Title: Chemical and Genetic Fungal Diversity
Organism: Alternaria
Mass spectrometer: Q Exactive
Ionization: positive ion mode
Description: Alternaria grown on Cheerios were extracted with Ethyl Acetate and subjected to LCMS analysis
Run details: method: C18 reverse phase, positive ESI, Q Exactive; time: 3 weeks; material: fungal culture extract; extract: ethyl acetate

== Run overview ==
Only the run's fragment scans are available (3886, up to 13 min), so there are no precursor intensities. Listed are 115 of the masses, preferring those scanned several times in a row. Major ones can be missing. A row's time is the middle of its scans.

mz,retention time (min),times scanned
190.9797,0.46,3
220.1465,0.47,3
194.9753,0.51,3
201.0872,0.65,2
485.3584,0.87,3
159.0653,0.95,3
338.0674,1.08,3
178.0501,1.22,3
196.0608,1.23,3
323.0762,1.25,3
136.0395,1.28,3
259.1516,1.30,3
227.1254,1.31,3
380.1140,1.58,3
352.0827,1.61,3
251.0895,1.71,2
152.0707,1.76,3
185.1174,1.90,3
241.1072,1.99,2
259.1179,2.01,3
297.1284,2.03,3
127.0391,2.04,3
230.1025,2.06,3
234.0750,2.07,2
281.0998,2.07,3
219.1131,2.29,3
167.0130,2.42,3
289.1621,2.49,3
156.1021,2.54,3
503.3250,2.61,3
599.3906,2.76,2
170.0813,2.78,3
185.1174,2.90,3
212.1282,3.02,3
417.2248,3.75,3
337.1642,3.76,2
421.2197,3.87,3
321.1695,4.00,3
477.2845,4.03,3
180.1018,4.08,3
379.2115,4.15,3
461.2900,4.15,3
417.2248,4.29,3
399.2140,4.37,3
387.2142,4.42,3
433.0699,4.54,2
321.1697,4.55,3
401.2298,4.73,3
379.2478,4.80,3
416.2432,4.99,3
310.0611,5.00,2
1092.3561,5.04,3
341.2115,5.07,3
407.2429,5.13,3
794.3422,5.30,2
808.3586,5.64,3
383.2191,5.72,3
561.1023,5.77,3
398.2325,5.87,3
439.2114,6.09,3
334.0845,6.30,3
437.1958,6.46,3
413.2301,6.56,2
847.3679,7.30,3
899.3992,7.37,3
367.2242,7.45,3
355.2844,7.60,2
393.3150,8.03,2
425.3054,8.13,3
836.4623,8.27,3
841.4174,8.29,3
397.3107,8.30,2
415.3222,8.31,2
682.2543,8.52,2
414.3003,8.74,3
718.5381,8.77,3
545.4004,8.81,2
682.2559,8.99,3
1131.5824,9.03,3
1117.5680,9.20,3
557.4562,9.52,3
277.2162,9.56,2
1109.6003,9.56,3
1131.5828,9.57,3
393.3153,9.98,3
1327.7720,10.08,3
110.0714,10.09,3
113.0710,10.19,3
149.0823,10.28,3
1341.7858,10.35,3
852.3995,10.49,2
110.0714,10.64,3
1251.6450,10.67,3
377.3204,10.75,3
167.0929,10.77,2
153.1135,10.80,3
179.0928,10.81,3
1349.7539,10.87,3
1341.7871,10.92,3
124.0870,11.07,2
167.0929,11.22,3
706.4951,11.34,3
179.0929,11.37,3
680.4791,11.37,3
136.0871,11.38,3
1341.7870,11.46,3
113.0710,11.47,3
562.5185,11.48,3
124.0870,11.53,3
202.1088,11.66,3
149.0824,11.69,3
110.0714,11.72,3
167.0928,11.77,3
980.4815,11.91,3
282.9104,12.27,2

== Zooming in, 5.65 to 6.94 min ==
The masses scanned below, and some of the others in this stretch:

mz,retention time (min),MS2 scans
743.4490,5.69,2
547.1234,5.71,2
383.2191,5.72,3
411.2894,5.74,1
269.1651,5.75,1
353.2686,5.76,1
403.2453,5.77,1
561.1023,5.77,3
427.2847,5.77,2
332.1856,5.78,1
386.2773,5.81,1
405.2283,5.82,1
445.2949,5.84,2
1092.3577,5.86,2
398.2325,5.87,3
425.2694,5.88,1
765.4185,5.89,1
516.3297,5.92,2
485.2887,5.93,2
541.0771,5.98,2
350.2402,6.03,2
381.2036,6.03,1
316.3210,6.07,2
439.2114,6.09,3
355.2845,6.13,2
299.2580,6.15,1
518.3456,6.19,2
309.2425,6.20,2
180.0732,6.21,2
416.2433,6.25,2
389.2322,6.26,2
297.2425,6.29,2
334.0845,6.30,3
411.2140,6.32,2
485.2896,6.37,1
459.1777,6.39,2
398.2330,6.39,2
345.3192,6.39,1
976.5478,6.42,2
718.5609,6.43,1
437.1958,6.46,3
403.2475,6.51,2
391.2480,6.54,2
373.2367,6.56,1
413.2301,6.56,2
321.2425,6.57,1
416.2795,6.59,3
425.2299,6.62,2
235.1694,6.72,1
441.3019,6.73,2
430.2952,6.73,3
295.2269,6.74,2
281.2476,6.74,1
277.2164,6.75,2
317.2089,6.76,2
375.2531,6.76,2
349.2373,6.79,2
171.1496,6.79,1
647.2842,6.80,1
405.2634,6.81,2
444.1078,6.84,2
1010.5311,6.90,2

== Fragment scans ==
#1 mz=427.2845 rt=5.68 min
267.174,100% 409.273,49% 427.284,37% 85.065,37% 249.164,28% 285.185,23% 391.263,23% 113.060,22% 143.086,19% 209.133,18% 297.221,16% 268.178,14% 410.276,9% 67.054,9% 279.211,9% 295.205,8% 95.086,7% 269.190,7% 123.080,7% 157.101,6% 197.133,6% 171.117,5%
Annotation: Ion formula C27H39O4+; adduct and structure open. (p = 0.99). Class: Steroids and steroid derivatives.
Fragment ions:
- 67.054 C5H7+
- 85.065 C5H9O+
- 95.086 C7H11+
- 113.060 C6H9O2+
- 123.080 C8H11O+
- 143.086 C11H11+
- 157.101 C12H13+
- 171.117 C13H15+
- 197.133 C15H17+
- 209.133 C16H17+
- 249.164 C19H21+ (C8H18O4 lost)
- 267.174 C19H23O+ (C8H16O3 lost)
- 269.190 C19H25O+ (C8H14O3 lost)
- 279.211 C21H27+ (C6H12O4 lost)
- 285.185 C19H25O2+ (C8H14O2 lost)
- 295.205 C21H27O+ (C6H12O3 lost)
- 297.221 C21H29O+ (C6H10O3 lost)
- 391.263 C27H35O2+ (2 H2O lost)
- 409.273 C27H37O3+ (H2O lost)
- 427.284 C27H39O4+ (precursor)

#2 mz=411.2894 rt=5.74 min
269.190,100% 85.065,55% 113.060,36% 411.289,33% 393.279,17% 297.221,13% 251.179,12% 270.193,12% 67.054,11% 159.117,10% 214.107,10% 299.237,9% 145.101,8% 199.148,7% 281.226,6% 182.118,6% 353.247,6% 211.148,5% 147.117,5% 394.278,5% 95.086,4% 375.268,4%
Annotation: Ion formula C27H39O3+; adduct and structure open. (p = 1.00).
Fragment ions:
- 67.054 C5H7+
- 85.065 C5H9O+
- 95.086 C7H11+
- 113.060 C6H9O2+
- 145.101 C11H13+
- 147.117 C11H15+
- 159.117 C12H15+
- 199.148 C15H19+
- 211.148 C16H19+
- 251.179 C19H23+ (C8H16O3 lost)
- 269.190 C19H25O+ (C8H14O2 lost)
- 281.226 C21H29+ (C6H10O3 lost)
- 297.221 C21H29O+ (C6H10O2 lost)
- 299.237 C21H31O+ (C6H8O2 lost)
- 353.247 C24H33O2+ (C3H6O lost)
- 375.268 C27H35O+ (2 H2O lost)
- 393.279 C27H37O2+ (H2O lost)
- 411.289 C27H39O3+ (precursor)

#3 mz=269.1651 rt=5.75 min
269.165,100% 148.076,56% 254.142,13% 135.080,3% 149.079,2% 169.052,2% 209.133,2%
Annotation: [M+H]+ of C17H20N2O. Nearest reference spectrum Michler`s ketone, CN(C)c1ccc(C(=O)c2ccc(N(C)C)cc2)cc1; the fit is partial, so an isomer is as likely.
Fragment ions:
- 148.076 C9H10NO+ (C8H11N lost)
- 254.142 C16H18N2O+•
- 269.165 C17H21N2O+ (precursor)

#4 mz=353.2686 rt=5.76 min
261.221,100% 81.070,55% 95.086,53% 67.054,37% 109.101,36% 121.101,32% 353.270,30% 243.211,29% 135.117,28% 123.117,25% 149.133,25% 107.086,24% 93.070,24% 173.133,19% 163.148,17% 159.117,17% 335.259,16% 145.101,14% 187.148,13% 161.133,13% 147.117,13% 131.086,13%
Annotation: Lipid MG 18:3 (C21H36O4, [M+H]+); chains and positions are not fixed. (p = 0.93).
Fragment ions:
- 67.054 C5H7+
- 81.070 C6H9+
- 93.070 C7H9+
- 95.086 C7H11+
- 107.086 C8H11+
- 109.101 C8H13+
- 121.101 C9H13+
- 123.117 C9H15+
- 131.086 C10H11+
- 135.117 C10H15+
- 145.101 C11H13+
- 147.117 C11H15+
- 149.133 C11H17+
- 159.117 C12H15+
- 161.133 C12H17+ (C9H20O4 lost)
- 163.148 C12H19+ (C9H18O4 lost)
- 173.133 C13H17+
- 187.148 C14H19+
- 243.211 C18H27+
- 261.221 C18H29O+ (C3H8O3 lost)
- 335.259 C21H35O3+ (H2O lost)
- 353.270 C21H37O4+ (precursor)

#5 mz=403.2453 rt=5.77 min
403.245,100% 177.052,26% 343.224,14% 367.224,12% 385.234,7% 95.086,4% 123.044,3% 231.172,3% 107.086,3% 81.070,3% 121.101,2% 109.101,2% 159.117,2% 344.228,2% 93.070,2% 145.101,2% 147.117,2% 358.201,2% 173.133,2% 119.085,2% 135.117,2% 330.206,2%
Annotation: Ion formula probably C22H36NaO5+. (p = 0.85).
Fragment ions:
- 81.070 C6H9+
- 93.070 C7H9+
- 95.086 C7H11+
- 107.086 C8H11+
- 109.101 C8H13+
- 119.085 C9H11+
- 121.101 C9H13+
- 123.044 C7H7O2+
- 135.117 C10H15+
- 145.101 C11H13+
- 147.117 C11H15+
- 159.117 C12H15+
- 173.133 C13H17+
- 177.052 C8H10NaO3+
- 231.172 C14H24NaO+ (C8H12O4 lost)
- 343.224 C20H32NaO3+ (C2H4O2 lost)
- 385.234 C22H34NaO4+ (H2O lost)
- 403.245 C22H36NaO5+ (precursor)

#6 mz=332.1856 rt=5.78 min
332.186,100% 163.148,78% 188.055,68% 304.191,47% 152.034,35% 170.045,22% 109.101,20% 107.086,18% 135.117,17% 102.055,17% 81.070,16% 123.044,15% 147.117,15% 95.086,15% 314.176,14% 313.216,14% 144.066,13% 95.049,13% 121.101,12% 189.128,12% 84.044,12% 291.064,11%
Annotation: Ion formula C19H26NO4+; adduct and structure open. (p = 1.00).
Fragment ions:
- 81.070 C6H9+
- 84.044 C4H6NO+
- 95.049 C6H7O+
- 95.086 C7H11+
- 102.055 C4H8NO2+
- 107.086 C8H11+
- 109.101 C8H13+
- 121.101 C9H13+
- 123.044 C7H7O2+
- 135.117 C10H15+ (C9H11NO4 lost)
- 144.066 C6H10NO3+ (C13H16O lost)
- 147.117 C11H15+ (C8H11NO4 lost)
- 152.034 C7H6NO3+ (C12H20O lost)
- 163.148 C12H19+ (C7H7NO4 lost)
- 170.045 C7H8NO4+ (C12H18 lost)
- 189.128 C13H17O+ (C6H9NO3 lost)
- 304.191 C18H26NO3+ (CO lost)
- 314.176 C19H24NO3+ (H2O lost)
- 332.186 C19H26NO4+ (precursor)

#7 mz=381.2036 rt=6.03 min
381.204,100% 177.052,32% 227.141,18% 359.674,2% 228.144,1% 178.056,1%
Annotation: C22H30NaO4+; most likely C22H30O4 as [M+Na]+. No structure assigned. (p = 0.99).
Fragment ions:
- 177.052 C8H10NaO3+
- 227.141 C14H20NaO+ (C8H10O3 lost)
- 381.204 C22H30NaO4+ (precursor)

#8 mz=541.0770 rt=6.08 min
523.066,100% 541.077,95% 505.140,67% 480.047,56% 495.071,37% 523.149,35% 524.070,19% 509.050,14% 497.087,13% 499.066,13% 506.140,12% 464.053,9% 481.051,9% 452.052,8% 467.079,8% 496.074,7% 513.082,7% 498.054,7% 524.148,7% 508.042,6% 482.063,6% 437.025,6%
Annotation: C29H17O11+; most likely C29H16O11 as [M+H]+. No structure assigned. (p = 0.95).
Fragment ions:
- 495.071 C28H15O9+ (CH2O2 lost)
- 497.087 C28H17O9+ (CO2 lost)
- 499.066 C27H15O10+ (C2H2O lost)
- 513.082 C28H17O10+ (CO lost)
- 523.066 C29H15O10+ (H2O lost)
- 541.077 C29H17O11+ (precursor)

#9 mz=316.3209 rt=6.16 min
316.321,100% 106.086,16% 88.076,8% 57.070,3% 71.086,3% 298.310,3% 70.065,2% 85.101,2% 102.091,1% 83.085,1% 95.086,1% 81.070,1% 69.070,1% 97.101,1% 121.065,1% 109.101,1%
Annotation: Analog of 2,2'-(Tetradecylimino)diethanol (CCCCCCCCCCCCCCN(CCO)CCO); mass difference +14.0157, +CH2. Formula C19H41NO2, [M+H]+. Probably one more CH2 (methylated form or homolog); the site is not known. The scaffold is a hypothesis.
Fragment ions:
- 57.070 C4H9+
- 69.070 C5H9+
- 70.065 C4H8N+
- 71.086 C5H11+
- 83.085 C6H11+
- 85.101 C6H13+
- 88.076 C4H10NO+
- 102.091 C5H12NO+
- 106.086 C4H12NO2+
- 298.310 C19H40NO+ (H2O lost)
- 316.321 C19H42NO2+ (precursor)

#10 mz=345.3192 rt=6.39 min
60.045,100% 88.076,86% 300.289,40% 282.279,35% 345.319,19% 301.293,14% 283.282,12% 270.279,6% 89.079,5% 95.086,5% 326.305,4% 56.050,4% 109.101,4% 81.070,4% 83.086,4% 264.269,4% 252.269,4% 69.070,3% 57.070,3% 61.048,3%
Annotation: Ion formula probably C20H42NO3+. What was isolated is the M+1 isotope of that ion. (p = 0.62)

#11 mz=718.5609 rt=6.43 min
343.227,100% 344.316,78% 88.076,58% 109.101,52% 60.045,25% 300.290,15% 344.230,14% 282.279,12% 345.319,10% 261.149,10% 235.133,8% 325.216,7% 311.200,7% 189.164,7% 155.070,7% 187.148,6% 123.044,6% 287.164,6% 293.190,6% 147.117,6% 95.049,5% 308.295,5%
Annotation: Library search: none. Ranked ion formulas (unconfirmed): C43H76NO7+ 0.85. If right, neutral C43H75NO7, [M+H]+. If C43H76NO7+: peaks explained: 344.316 C20H42NO3+, 343.227 C22H31O3+, 325.216 C22H29O2+, 311.200 C21H27O2+, 308.295 C20H38NO+, 300.290 C18H38NO2+, 293.190 C21H25O+, 287.164 C18H23O3+, 282.279 C18H36NO+, 261.149 C16H21O3+, 235.133 C14H19O3+, 189.164 C14H21+, 187.148 C14H19+, 155.070 C8H11O3+, 147.117 C11H15+, 123.044 C7H7O2+, 109.101 C8H13+, 95.049 C6H7O+, 88.076 C4H10NO+, 60.045 C2H6NO+.

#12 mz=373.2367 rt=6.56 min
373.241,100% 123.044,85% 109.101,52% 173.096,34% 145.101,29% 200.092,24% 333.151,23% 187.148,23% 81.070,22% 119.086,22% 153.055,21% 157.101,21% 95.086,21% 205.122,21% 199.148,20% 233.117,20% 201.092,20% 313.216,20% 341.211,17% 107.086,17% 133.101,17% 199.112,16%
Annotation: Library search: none. No formula scored well. Neutral losses: CH4O to 341.211, C2H4O2 to 313.216. By mass alone: 157.101 C12H13+, 153.055 C8H9O3+, 145.101 C11H13+, 133.101 C10H13+, 123.044 C7H7O2+, 119.086 C9H11+, 109.101 C8H13+, 107.086 C8H11+, 95.086 C7H11+, 81.070 C6H9+.

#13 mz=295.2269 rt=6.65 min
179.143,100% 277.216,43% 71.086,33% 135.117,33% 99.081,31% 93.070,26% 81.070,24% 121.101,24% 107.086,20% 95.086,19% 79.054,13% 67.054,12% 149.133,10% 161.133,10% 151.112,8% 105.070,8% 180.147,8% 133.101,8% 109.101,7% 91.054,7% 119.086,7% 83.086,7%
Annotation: Lipid FA 18:3;O (C18H30O3, [M+H]+), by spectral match.
Fragment ions:
- 67.054 C5H7+
- 71.086 C5H11+
- 79.054 C6H7+
- 81.070 C6H9+
- 83.086 C6H11+
- 91.054 C7H7+
- 93.070 C7H9+
- 95.086 C7H11+
- 99.081 C6H11O+ (C12H20O2 lost)
- 105.070 C8H9+ (C10H22O3 lost)
- 107.086 C8H11+ (C10H20O3 lost)
- 109.101 C8H13+ (C10H18O3 lost)
- 119.086 C9H11+ (C9H20O3 lost)
- 121.101 C9H13+ (C9H18O3 lost)
- 133.101 C10H13+ (C8H18O3 lost)
- 135.117 C10H15+ (C8H16O3 lost)
- 149.133 C11H17+ (C7H14O3 lost)
- 151.112 C10H15O+ (C8H16O2 lost)
- 161.133 C12H17+ (C6H14O3 lost)
- 179.143 C12H19O+ (C6H12O2 lost)
- 277.216 C18H29O2+ (H2O lost)

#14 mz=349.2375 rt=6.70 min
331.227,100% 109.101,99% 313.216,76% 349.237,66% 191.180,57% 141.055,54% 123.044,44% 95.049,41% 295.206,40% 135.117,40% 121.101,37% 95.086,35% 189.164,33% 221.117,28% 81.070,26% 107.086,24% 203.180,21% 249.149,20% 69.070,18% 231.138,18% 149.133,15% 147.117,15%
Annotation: Ion formula C21H33O4+; adduct and structure open. (p = 1.00).
Fragment ions:
- 69.070 C5H9+
- 81.070 C6H9+
- 95.049 C6H7O+
- 95.086 C7H11+
- 107.086 C8H11+
- 109.101 C8H13+
- 121.101 C9H13+
- 123.044 C7H7O2+
- 135.117 C10H15+
- 141.055 C7H9O3+
- 147.117 C11H15+
- 149.133 C11H17+
- 189.164 C14H21+ (C7H12O4 lost)
- 191.180 C14H23+ (C7H10O4 lost)
- 203.180 C15H23+ (C6H10O4 lost)
- 221.117 C13H17O3+ (C8H16O lost)
- 231.138 C15H19O2+ (C6H14O2 lost)
- 249.149 C15H21O3+ (C6H12O lost)
- 295.206 C21H27O+ (3 H2O lost)
- 313.216 C21H29O2+ (2 H2O lost)
- 331.227 C21H31O3+ (H2O lost)
- 349.237 C21H33O4+ (precursor)

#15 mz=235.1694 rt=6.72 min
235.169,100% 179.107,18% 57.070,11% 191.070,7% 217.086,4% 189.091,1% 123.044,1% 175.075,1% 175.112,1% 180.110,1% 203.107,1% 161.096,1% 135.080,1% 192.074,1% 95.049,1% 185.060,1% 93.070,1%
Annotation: C15H23O2+; most likely C15H22O2 as [M+H]+. No structure assigned. (p = 0.95).
Fragment ions:
- 57.070 C4H9+ (C11H14O2 lost)
- 123.044 C7H7O2+ (C8H16 lost)
- 161.096 C11H13O+ (C4H10O lost)
- 175.112 C12H15O+ (C3H8O lost)
- 179.107 C11H15O2+ (C4H8 lost)
- 235.169 C15H23O2+ (precursor)
Ranked candidates for C15H22O2 [M+H]+:
- 38% 3,5-Ditert-butyl-4-hydroxybenzaldehyde, CC(C)(C)c1cc(C=O)cc(C(C)(C)C)c1O
- 19% 3,5-Di-tert-butylsalicylaldehyde, CC(C)(C)c1cc(C=O)c(O)c(C(C)(C)C)c1
- 4% 3,5-Di-tert-butylbenzoic acid, CC(C)(C)c1cc(C(=O)O)cc(C(C)(C)C)c1
- 39% other

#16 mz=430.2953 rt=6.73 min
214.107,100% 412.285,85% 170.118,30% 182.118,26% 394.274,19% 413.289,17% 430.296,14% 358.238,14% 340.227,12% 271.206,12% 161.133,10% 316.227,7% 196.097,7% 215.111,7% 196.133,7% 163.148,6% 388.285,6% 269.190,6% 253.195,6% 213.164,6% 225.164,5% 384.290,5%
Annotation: [M+H]+ of C26H39NO4; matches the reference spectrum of CCC(C)c1c(O)c(C(=O)C2C3C(C)CC(C)CC3C=CC2C2(C)OC2C)c(O)n1C.
Fragment ions:
- 161.133 C12H17+
- 163.148 C12H19+
- 170.118 C9H16NO2+ (*c1c(O)c(C(C)CC)n(C)c1O)
- 182.118 C10H16NO2+
- 196.097 C10H14NO3+ (*C(=O)c1c(O)c(C(C)CC)n(C)c1O)
- 196.133 C11H18NO2+
- 213.164 C16H21+
- 214.107 C10H16NO4+
- 225.164 C17H21+
- 316.227 C20H30NO2+ (C6H10O2 lost)
- 340.227 C22H30NO2+ (C4H10O2 lost)
- 358.238 C22H32NO3+ (*C1C=CC2CC(C)CC(C)C2C1C(=O)c1c(O)c(C(C)CC)n(C)c1O)
- 384.290 C25H38NO2+ (CH2O2 lost)
- 388.285 C24H38NO3+ (C2H2O lost)
- 394.274 C26H36NO2+ (2 H2O lost)
- 412.285 C26H38NO3+ (H2O lost)
- 430.296 C26H40NO4+ (precursor)

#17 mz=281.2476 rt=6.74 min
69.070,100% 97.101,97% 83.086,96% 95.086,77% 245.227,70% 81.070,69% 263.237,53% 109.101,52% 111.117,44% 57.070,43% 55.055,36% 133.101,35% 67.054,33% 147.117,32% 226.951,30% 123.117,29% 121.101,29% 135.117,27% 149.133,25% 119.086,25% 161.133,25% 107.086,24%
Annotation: Ion formula C18H33O2+; adduct and structure open. (p = 1.00).
Fragment ions:
- 55.055 C4H7+
- 57.070 C4H9+
- 67.054 C5H7+
- 69.070 C5H9+
- 81.070 C6H9+
- 83.086 C6H11+ (C12H22O2 lost)
- 95.086 C7H11+ (C11H22O2 lost)
- 97.101 C7H13+ (C11H20O2 lost)
- 107.086 C8H11+ (C10H22O2 lost)
- 109.101 C8H13+ (C10H20O2 lost)
- 111.117 C8H15+ (C10H18O2 lost)
- 119.086 C9H11+
- 121.101 C9H13+ (C9H20O2 lost)
- 123.117 C9H15+ (C9H18O2 lost)
- 133.101 C10H13+
- 135.117 C10H15+ (C8H18O2 lost)
- 147.117 C11H15+
- 149.133 C11H17+ (C7H16O2 lost)
- 245.227 C18H29+ (2 H2O lost)
- 263.237 C18H31O+ (H2O lost)

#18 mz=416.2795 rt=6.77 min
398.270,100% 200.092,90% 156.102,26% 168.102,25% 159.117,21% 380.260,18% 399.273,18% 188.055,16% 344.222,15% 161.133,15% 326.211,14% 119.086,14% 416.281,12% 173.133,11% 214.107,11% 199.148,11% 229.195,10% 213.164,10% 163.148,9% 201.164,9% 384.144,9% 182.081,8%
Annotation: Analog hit: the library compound | CCC(C)c1c(O)c(C(=O)C2C3C(C)CC(C)CC3C=CC2C2(C)OC2C)c(O)n1C | [M+H]+ | delta -14.0157 | -CH2. Ion C25H38NO4+, neutral C25H37NO4. The link is tentative.
Fragment ions:
- 119.086 C9H11+
- 156.102 C8H14NO2+
- 159.117 C12H15+
- 161.133 C12H17+
- 163.148 C12H19+
- 168.102 C9H14NO2+
- 182.081 C9H12NO3+
- 199.148 C15H19+
- 200.092 C9H14NO4+
- 201.164 C15H21+
- 213.164 C16H21+
- 214.107 C10H16NO4+
- 326.211 C21H28NO2+ (C4H10O2 lost)
- 344.222 C21H30NO3+ (C4H8O lost)
- 398.270 C25H36NO3+ (H2O lost)
- 416.281 C25H38NO4+ (precursor)

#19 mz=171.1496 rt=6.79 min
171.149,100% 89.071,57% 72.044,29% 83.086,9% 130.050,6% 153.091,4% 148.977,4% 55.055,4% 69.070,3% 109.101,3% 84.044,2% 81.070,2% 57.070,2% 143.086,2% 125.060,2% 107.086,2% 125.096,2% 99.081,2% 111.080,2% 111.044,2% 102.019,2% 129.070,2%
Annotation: C9H19N2O+; most likely C9H18N2O as [M+H]+. No structure assigned. (p = 0.93).
Fragment ions:
- 55.055 C4H7+ (C5H12N2O lost)
- 57.070 C4H9+ (C5H10N2O lost)
- 69.070 C5H9+ (C4H10N2O lost)
- 72.044 C3H6NO+ (C6H13N lost)
- 81.070 C6H9+ (C3H10N2O lost)
- 83.086 C6H11+ (C3H8N2O lost)
- 84.044 C4H6NO+ (C5H13N lost)
- 89.071 C3H9N2O+ (C6H10 lost)
- 107.086 C8H11+
- 109.101 C8H13+ (CH6N2O lost)
- 171.149 C9H19N2O+ (precursor)
Ranked candidates for C9H18N2O [M+H]+:
- 14% 3-Cyclohexyl-1,1-dimethylurea, CN(C)C(=O)NC1CCCCC1
- 86% other

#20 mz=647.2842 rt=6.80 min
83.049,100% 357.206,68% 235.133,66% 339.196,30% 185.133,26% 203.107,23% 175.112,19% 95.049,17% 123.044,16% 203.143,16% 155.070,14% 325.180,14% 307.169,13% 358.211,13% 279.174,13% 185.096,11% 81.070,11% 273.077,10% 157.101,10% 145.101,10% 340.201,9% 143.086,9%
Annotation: Ion formula probably C35H44NaO10+. This ion alone may not settle the call. (p = 0.54).
Fragment ions:
- 81.070 C6H9+
- 83.049 C5H7O+
- 95.049 C6H7O+
- 123.044 C7H7O2+
- 143.086 C11H11+
- 145.101 C11H13+
- 155.070 C8H11O3+
- 157.101 C12H13+
- 175.112 C12H15O+
- 185.096 C13H13O+
- 185.133 C14H17+
- 203.107 C13H15O2+
- 203.143 C14H19O+
- 235.133 C14H19O3+
- 273.077 C15H13O5+
- 279.174 C20H23O+
- 307.169 C21H23O2+
- 325.180 C21H25O3+
- 339.196 C22H27O3+
- 357.206 C22H29O4+

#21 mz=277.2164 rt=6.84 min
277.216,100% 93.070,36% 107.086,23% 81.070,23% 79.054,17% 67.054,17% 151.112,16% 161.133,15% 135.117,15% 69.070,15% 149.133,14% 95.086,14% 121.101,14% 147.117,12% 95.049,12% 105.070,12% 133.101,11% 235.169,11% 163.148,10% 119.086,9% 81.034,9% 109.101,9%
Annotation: Appears at about the same time as scan 13, and together they fit one molecule, C18H30O3, as [M+H]+ there and [M+H-H2O]+ here. That would make the ion C18H29O2+.
Fragment ions:
- 67.054 C5H7+
- 69.070 C5H9+
- 79.054 C6H7+ (C12H22O2 lost)
- 81.034 C5H5O+ (C13H24O lost)
- 81.070 C6H9+ (C12H20O2 lost)
- 93.070 C7H9+ (C11H20O2 lost)
- 95.049 C6H7O+ (C12H22O lost)
- 95.086 C7H11+ (C11H18O2 lost)
- 105.070 C8H9+ (C10H20O2 lost)
- 107.086 C8H11+ (C10H18O2 lost)
- 109.101 C8H13+ (C10H16O2 lost)
- 119.086 C9H11+ (C9H18O2 lost)
- 121.101 C9H13+ (C9H16O2 lost)
- 133.101 C10H13+ (C8H16O2 lost)
- 135.117 C10H15+ (C8H14O2 lost)
- 147.117 C11H15+ (C7H14O2 lost)
- 149.133 C11H17+ (C7H12O2 lost)
- 151.112 C10H15O+ (C8H14O lost)
- 161.133 C12H17+ (C6H12O2 lost)
- 163.148 C12H19+ (C6H10O2 lost)
- 235.169 C15H23O2+ (C3H6 lost)
- 277.216 C18H29O2+ (precursor)

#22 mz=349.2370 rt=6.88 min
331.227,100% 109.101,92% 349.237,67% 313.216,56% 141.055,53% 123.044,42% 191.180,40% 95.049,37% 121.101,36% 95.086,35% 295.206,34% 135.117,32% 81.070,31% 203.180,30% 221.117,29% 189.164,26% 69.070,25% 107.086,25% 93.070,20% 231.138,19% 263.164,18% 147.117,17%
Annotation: Ion formula C21H33O4+; adduct and structure open. (p = 1.00). Class: Prenol lipids.
Fragment ions:
- 69.070 C5H9+
- 81.070 C6H9+
- 93.070 C7H9+
- 95.049 C6H7O+
- 95.086 C7H11+
- 107.086 C8H11+
- 109.101 C8H13+
- 121.101 C9H13+
- 123.044 C7H7O2+
- 135.117 C10H15+
- 141.055 C7H9O3+
- 147.117 C11H15+
- 189.164 C14H21+ (C7H12O4 lost)
- 191.180 C14H23+ (C7H10O4 lost)
- 203.180 C15H23+ (C6H10O4 lost)
- 221.117 C13H17O3+ (C8H16O lost)
- 231.138 C15H19O2+ (C6H14O2 lost)
- 263.164 C16H23O3+ (C5H10O lost)
- 295.206 C21H27O+ (3 H2O lost)
- 313.216 C21H29O2+ (2 H2O lost)
- 331.227 C21H31O3+ (H2O lost)
- 349.237 C21H33O4+ (precursor)

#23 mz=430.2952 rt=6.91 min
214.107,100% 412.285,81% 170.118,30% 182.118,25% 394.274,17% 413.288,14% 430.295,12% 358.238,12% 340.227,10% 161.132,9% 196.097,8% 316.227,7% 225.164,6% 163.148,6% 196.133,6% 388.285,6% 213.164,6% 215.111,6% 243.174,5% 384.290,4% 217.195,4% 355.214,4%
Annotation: [M+H]+ of C26H39NO4; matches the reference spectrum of CCC(C)c1c(O)c(C(=O)C2C3C(C)CC(C)CC3C=CC2C2(C)OC2C)c(O)n1C.
Fragment ions:
- 161.132 C12H17+
- 163.148 C12H19+
- 170.118 C9H16NO2+ (*c1c(O)c(C(C)CC)n(C)c1O)
- 182.118 C10H16NO2+
- 196.097 C10H14NO3+ (*C(=O)c1c(O)c(C(C)CC)n(C)c1O)
- 196.133 C11H18NO2+
- 213.164 C16H21+
- 214.107 C10H16NO4+
- 217.195 C16H25+
- 225.164 C17H21+
- 243.174 C17H23O+ (C9H17NO3 lost)
- 316.227 C20H30NO2+ (C6H10O2 lost)
- 340.227 C22H30NO2+ (C4H10O2 lost)
- 358.238 C22H32NO3+ (*C1C=CC2CC(C)CC(C)C2C1C(=O)c1c(O)c(C(C)CC)n(C)c1O)
- 384.290 C25H38NO2+ (CH2O2 lost)
- 388.285 C24H38NO3+ (C2H2O lost)
- 394.274 C26H36NO2+ (2 H2O lost)
- 412.285 C26H38NO3+ (H2O lost)
- 430.295 C26H40NO4+ (precursor)

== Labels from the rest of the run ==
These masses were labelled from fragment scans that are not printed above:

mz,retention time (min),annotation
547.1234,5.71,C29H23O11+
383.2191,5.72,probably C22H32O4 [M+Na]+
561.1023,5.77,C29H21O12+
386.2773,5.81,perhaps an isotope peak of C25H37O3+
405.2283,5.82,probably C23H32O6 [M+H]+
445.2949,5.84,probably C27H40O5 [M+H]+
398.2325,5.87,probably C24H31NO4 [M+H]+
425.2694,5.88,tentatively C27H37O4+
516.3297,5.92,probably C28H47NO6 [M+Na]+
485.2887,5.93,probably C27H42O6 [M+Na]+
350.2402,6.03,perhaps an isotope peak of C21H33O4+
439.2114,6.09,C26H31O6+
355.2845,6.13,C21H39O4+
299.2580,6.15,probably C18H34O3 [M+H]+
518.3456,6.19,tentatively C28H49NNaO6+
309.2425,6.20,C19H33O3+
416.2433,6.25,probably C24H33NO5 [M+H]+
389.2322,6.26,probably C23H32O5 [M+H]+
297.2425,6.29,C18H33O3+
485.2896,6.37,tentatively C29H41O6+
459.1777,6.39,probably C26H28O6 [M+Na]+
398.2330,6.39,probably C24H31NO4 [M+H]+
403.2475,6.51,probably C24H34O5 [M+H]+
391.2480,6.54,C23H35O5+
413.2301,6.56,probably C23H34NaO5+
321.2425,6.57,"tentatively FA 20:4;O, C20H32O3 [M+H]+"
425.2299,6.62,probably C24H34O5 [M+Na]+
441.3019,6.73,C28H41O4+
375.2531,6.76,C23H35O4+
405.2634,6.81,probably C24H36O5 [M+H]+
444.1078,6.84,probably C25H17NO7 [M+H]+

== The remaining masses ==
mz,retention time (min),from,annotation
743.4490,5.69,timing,probably [2M+Na]+ of the molecule that gives 383.2191 (C22H32O4)
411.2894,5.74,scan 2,C27H39O3+
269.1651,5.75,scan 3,"tentatively Michler`s ketone or an isomer, C17H20N2O [M+H]+, usually a lab contaminant"
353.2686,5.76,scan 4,"MG 18:3, C21H36O4 [M+H]+"
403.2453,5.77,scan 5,tentatively C22H36NaO5+
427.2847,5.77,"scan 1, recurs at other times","C27H39O4+ (perhaps background, or a peak's tail)"
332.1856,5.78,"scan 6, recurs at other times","C19H26NO4+ (perhaps background, or a peak's tail)"
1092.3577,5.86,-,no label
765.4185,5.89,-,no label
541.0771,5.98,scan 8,probably C29H16O11 [M+H]+
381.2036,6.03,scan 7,probably C22H30O4 [M+Na]+
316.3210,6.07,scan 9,probably C19H41NO2 [M+H]+
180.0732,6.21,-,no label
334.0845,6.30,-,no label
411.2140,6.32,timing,probably [M+Na]+ of the molecule that gives 389.2322 (C23H32O5)
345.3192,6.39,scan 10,perhaps an isotope peak of C20H42NO3+
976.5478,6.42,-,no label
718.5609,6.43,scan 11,no label
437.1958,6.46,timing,probably [M+H]+ of the molecule that gives 459.1777 (C26H28O6)
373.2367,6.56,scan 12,no label
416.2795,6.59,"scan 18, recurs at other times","probably C25H37NO4 [M+H]+ (perhaps background, or a peak's tail)"
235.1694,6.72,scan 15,probably C15H22O2 [M+H]+
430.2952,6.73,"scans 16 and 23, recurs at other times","putatively CCC(C)c1c(O)c(C(=O)C2C3C(C)CC(C)CC3C=CC2C2(C)OC2C)c(O)n1C, C26H39NO4 [M+H]+ (perhaps background, or a peak's tail)"
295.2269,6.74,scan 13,"putatively FA 18:3;O, C18H30O3 [M+H]+"
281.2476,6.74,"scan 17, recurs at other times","C18H33O2+ (perhaps background, or a peak's tail)"
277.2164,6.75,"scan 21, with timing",probably [M+H-H2O]+ of the molecule that gives 295.2269 (putatively FA 18:3;O)
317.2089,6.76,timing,probably [M+Na]+ of the molecule that gives 295.2269 (putatively FA 18:3;O)
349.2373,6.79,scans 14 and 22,C21H33O4+
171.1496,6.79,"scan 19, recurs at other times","probably C9H18N2O [M+H]+ (perhaps background, or a peak's tail)"
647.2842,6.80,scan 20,tentatively C35H44NaO10+
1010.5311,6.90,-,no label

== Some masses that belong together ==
- At 5.72 min, 2 masses probably come from one molecule, C22H32O4: 383.2191 [M+Na]+ and 743.4490 [2M+Na]+.
- At 6.26 min, 2 masses probably come from one molecule, C23H32O5: 389.2322 [M+H]+ and 411.2140 [M+Na]+.
- At 6.39 min, 2 masses probably come from one molecule, C26H28O6: 459.1777 [M+Na]+ and 437.1958 [M+H]+.
- At 6.74 min, 3 masses probably come from one molecule, putatively FA 18:3;O (C18H30O3): 295.2269 [M+H]+, 317.2089 [M+Na]+ and 277.2164 [M+H-H2O]+.